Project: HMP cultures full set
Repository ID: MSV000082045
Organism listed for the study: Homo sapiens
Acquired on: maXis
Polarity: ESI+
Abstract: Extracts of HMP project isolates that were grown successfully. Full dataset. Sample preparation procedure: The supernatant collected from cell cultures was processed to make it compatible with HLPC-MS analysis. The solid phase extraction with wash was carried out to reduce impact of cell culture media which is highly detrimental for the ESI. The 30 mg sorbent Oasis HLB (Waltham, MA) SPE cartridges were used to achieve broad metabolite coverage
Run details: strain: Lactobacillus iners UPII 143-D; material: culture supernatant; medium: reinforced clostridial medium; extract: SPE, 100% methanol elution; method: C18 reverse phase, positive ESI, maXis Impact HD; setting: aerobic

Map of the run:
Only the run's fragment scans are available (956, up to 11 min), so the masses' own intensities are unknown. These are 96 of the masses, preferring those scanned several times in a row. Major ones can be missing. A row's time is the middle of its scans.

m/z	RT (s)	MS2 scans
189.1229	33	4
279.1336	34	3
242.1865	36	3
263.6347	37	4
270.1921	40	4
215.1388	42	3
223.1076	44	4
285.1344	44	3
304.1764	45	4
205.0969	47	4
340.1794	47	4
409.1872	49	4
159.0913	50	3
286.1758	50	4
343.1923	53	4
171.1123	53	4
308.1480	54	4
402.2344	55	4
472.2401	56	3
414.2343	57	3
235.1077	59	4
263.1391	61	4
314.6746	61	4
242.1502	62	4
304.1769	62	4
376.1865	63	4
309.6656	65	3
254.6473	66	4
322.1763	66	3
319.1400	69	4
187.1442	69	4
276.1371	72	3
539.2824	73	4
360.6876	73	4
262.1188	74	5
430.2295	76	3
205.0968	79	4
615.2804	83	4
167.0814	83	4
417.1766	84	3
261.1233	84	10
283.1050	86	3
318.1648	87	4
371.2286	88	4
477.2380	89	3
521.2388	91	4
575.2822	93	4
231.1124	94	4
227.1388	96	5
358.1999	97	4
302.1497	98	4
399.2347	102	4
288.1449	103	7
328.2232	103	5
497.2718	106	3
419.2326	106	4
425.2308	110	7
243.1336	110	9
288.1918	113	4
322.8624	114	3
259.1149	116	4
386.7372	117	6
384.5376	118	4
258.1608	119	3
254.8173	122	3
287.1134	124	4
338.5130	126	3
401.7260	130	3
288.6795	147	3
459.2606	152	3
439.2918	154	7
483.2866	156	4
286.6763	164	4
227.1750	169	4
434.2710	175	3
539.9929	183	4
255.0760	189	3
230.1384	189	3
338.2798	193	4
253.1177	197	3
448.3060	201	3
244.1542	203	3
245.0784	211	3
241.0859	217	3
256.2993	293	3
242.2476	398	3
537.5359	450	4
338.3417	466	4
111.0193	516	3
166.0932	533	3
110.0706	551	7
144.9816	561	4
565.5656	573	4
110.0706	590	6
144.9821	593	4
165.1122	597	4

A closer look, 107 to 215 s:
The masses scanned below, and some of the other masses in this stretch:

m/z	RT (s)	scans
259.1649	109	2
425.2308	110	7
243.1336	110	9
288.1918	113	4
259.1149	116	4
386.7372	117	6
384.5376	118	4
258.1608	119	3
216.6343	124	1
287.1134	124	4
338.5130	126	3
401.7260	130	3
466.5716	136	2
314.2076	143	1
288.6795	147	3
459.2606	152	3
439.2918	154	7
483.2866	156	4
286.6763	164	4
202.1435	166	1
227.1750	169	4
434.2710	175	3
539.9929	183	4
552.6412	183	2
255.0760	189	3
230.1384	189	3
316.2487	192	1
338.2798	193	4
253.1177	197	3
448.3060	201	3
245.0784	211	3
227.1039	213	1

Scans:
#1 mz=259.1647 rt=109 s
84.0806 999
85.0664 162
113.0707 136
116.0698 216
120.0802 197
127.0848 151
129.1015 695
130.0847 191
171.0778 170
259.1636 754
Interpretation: Likely formula C12H22N2O4 ([M+H]+, ion C12H23N2O4+). (p = 0.95).
Candidates for C12H22N2O4 [M+H]+, with the chance of each: CC(=O)CCCC(=O)NC(CCCCN)C(=O)O (in silico): 11% | CCC(C)C(=O)C(=O)NC(CCCCN)C(=O)O (in silico): 3% | CC(C)CC(=O)C(=O)NC(CCCCN)C(=O)O (in silico): 3% | CCCCC(=O)C(=O)NC(CCCCN)C(=O)O (in silico): 3% | not listed: 80%
Annotated peaks: 259.1636 C12H23N2O4+ (precursor) | 130.0847 C6H12NO2+ | 127.0848 C6H11N2O+ | 116.0698 C5H10NO2+ | 113.0707 C5H9N2O+ | 84.0806 C5H10N+

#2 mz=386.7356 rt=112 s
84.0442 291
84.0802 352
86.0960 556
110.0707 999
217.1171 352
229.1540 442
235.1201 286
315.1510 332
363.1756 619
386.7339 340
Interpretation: Fragments with one fitting formula: 86.0960 C5H12N+, 84.0802 C5H10N+, 84.0442 C4H6NO+. Possible markers: 86.0960 (leucine or isoleucine immonium), 84.0802 (lysine or pipecolate immonium), 84.0442 (glutamate or glutamine fragment). Formula: undetermined. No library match.

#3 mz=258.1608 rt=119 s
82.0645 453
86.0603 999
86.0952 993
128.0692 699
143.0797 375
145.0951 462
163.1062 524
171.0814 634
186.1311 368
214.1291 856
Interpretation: Fragments with one fitting formula: 86.0952 C5H12N+, 86.0603 C4H8NO+, 82.0645 C5H8N+. Possible markers: 86.0952 (leucine or isoleucine immonium). Formula: undetermined. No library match.

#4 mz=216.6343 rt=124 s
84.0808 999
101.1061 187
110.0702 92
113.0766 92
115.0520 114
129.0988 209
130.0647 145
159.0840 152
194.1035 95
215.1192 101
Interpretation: Formula: undetermined. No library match.

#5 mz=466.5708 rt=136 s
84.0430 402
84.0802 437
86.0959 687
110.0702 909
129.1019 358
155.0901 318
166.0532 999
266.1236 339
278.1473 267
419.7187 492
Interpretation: Fragments with one fitting formula: 86.0959 C5H12N+, 84.0802 C5H10N+. Possible markers: 86.0959 (leucine or isoleucine immonium), 84.0802 (lysine or pipecolate immonium). Formula: undetermined. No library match.

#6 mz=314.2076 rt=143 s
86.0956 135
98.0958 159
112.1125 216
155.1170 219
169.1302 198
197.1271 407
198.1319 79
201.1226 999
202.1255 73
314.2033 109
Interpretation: Composition C15H28N3O4+; not identified further. (p = 0.99).
Annotated peaks: 314.2033 C15H28N3O4+ (precursor) | 201.1226 C9H17N2O3+ | 197.1271 C10H17N2O2+ | 155.1170 C8H15N2O+ | 112.1125 C7H14N+ | 98.0958 C6H12N+ | 86.0956 C5H12N+

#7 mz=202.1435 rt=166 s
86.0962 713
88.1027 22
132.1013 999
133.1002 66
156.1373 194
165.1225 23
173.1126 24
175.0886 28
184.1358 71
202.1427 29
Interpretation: Likely formula C10H19NO3 ([M+H]+, ion C10H20NO3+). (p = 0.82).
Candidates for C10H19NO3 [M+H]+, with the chance of each: 3-methyl-2-(2-methylpropanoylamino)pentanoic acid, CCC(C)C(NC(=O)C(C)C)C(=O)O: 6% | C4:0 N-Acyl Leucine, CCCC(=O)NC(CC(C)C)C(=O)O: 4% | not listed: 90%
Annotated peaks: 202.1427 C10H20NO3+ (precursor) | 156.1373 C9H18NO+ (loss of CH2O2) | 132.1013 C6H14NO2+ (loss of C4H6O) | 86.0962 C5H12N+

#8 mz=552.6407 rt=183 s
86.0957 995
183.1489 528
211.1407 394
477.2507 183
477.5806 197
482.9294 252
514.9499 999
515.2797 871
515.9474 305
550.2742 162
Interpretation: Fragments with one fitting formula: 86.0957 C5H12N+. Possible markers: 86.0957 (leucine or isoleucine immonium). Formula: undetermined. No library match.

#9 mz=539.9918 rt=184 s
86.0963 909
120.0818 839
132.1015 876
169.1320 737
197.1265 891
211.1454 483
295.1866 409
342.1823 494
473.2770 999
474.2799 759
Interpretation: Fragments with one fitting formula: 86.0963 C5H12N+. Possible markers: 86.0963 (leucine or isoleucine immonium). Formula: undetermined. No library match.

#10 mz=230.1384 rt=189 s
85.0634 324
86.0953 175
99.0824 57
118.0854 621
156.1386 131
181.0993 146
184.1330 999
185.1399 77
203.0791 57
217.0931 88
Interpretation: Likely formula C11H19NO4 ([M+H]+, ion C11H20NO4+). (p = 0.96).
Candidates for C11H19NO4 [M+H]+, with the chance of each: 3-methyl-2-(5-oxohexanoylamino)butanoic acid, CC(=O)CCCC(=O)NC(C(=O)O)C(C)C: 15% | CCC(C)C(=O)C(=O)NC(C(=O)O)C(C)C (in silico): 6% | 3-methyl-2-[(4-methyl-2-oxopentanoyl)amino]butanoic acid, CC(C)CC(=O)C(=O)NC(C(=O)O)C(C)C (in silico): 3% | not listed: 76%
Annotated peaks: 184.1330 C10H18NO2+ (loss of CH2O2) | 156.1386 C9H18NO+ (loss of C2H2O3) | 118.0854 C5H12NO2+ | 86.0953 C5H12N+ | 85.0634 C5H9O+

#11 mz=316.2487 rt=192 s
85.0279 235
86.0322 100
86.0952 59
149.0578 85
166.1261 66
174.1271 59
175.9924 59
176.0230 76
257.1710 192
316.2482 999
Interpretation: Lipid: CAR 10:0 (C17H33NO4, [M+H]+).
Annotated peaks: 316.2482 C17H34NO4+ (precursor) | 86.0952 C5H12N+ | 85.0279 C4H5O2+

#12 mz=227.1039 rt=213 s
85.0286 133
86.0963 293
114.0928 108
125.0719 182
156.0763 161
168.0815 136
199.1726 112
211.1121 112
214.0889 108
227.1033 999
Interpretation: Fragments with one fitting formula: 86.0963 C5H12N+, 85.0286 C4H5O2+. Possible markers: 86.0963 (leucine or isoleucine immonium). Formula: undetermined. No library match.

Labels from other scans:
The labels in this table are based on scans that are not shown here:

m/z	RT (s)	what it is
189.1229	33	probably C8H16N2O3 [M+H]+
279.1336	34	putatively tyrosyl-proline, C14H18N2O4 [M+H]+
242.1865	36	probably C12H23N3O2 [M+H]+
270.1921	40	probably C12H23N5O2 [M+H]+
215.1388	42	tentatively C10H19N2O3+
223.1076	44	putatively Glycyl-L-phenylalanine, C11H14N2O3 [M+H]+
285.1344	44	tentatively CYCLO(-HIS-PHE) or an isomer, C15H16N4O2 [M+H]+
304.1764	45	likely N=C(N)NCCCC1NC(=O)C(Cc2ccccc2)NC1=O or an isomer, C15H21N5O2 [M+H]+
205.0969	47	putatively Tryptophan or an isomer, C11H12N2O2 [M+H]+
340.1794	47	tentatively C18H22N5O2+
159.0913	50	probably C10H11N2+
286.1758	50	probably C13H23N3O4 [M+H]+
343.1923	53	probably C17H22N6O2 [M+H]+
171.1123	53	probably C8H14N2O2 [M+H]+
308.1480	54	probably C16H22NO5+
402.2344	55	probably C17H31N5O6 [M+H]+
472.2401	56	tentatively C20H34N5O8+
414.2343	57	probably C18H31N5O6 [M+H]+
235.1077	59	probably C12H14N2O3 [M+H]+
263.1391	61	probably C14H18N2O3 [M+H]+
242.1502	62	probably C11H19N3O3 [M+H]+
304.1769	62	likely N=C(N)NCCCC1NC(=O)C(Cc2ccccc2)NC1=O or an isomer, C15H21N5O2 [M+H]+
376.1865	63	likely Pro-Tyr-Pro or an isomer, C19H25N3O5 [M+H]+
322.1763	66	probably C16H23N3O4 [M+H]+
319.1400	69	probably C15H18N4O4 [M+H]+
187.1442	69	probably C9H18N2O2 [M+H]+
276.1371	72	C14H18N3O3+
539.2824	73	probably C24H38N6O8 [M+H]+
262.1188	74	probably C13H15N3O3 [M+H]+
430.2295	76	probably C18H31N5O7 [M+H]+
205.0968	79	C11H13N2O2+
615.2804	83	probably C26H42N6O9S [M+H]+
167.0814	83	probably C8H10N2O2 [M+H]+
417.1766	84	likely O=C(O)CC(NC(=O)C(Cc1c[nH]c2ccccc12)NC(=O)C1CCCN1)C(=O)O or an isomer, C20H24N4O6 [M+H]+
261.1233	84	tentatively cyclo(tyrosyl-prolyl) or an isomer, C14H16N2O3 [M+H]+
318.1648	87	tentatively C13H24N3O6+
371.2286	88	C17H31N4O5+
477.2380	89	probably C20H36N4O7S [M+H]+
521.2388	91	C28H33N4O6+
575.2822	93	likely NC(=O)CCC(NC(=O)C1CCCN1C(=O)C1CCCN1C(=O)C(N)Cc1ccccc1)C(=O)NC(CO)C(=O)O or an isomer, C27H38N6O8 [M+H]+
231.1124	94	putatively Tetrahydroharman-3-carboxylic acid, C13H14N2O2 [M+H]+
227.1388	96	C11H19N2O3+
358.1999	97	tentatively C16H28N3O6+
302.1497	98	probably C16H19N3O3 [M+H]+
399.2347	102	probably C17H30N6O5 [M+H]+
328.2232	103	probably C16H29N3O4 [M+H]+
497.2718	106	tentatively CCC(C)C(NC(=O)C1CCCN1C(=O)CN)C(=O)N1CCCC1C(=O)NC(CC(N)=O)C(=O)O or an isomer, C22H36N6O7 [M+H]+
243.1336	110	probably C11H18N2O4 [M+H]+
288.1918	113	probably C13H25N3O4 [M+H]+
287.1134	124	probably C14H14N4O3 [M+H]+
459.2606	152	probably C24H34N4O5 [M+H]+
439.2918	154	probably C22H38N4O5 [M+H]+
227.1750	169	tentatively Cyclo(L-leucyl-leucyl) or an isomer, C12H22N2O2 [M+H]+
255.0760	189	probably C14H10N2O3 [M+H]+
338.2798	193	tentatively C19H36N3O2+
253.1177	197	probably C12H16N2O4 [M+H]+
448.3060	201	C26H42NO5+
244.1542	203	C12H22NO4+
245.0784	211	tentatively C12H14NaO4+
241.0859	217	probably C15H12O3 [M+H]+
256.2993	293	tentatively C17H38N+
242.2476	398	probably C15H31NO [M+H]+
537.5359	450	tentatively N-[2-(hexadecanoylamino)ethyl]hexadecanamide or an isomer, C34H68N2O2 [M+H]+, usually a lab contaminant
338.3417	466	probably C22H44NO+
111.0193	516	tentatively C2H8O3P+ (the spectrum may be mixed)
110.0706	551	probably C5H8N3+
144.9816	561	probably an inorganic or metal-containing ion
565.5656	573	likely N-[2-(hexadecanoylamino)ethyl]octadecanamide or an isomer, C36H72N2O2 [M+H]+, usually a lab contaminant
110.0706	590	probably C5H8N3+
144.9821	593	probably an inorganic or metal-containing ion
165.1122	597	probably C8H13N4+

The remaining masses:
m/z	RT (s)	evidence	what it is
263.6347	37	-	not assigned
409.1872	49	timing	probably [2M+H]+ of the molecule that gives 205.0969 (putatively Tryptophan or an isomer)
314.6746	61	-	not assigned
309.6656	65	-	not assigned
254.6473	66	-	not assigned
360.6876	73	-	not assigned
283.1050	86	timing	probably [M+Na]+ of the molecule that gives 261.1233 (tentatively cyclo(tyrosyl-prolyl) or an isomer)
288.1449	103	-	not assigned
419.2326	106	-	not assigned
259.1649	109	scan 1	probably C12H22N2O4 [M+H]+
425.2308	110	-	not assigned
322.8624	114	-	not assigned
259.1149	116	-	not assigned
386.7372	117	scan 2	not assigned
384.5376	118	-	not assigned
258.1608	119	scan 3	not assigned
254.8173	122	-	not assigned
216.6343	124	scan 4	not assigned
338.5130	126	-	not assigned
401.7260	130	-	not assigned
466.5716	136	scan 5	not assigned
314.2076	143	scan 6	C15H28N3O4+
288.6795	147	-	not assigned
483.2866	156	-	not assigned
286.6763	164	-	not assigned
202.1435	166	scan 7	probably C10H19NO3 [M+H]+
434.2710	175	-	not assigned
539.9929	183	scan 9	not assigned
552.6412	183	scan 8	not assigned
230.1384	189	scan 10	probably C11H19NO4 [M+H]+
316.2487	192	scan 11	CAR 10:0, C17H33NO4 [M+H]+
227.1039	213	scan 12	not assigned
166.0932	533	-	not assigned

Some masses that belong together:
- At 47 s, 2 masses probably come from one molecule, putatively Tryptophan or an isomer (C11H12N2O2): 205.0969 [M+H]+ and 409.1872 [2M+H]+.
- At 84 s, 2 masses probably come from one molecule, tentatively cyclo(tyrosyl-prolyl) or an isomer (C14H16N2O3): 261.1233 [M+H]+ and 283.1050 [M+Na]+.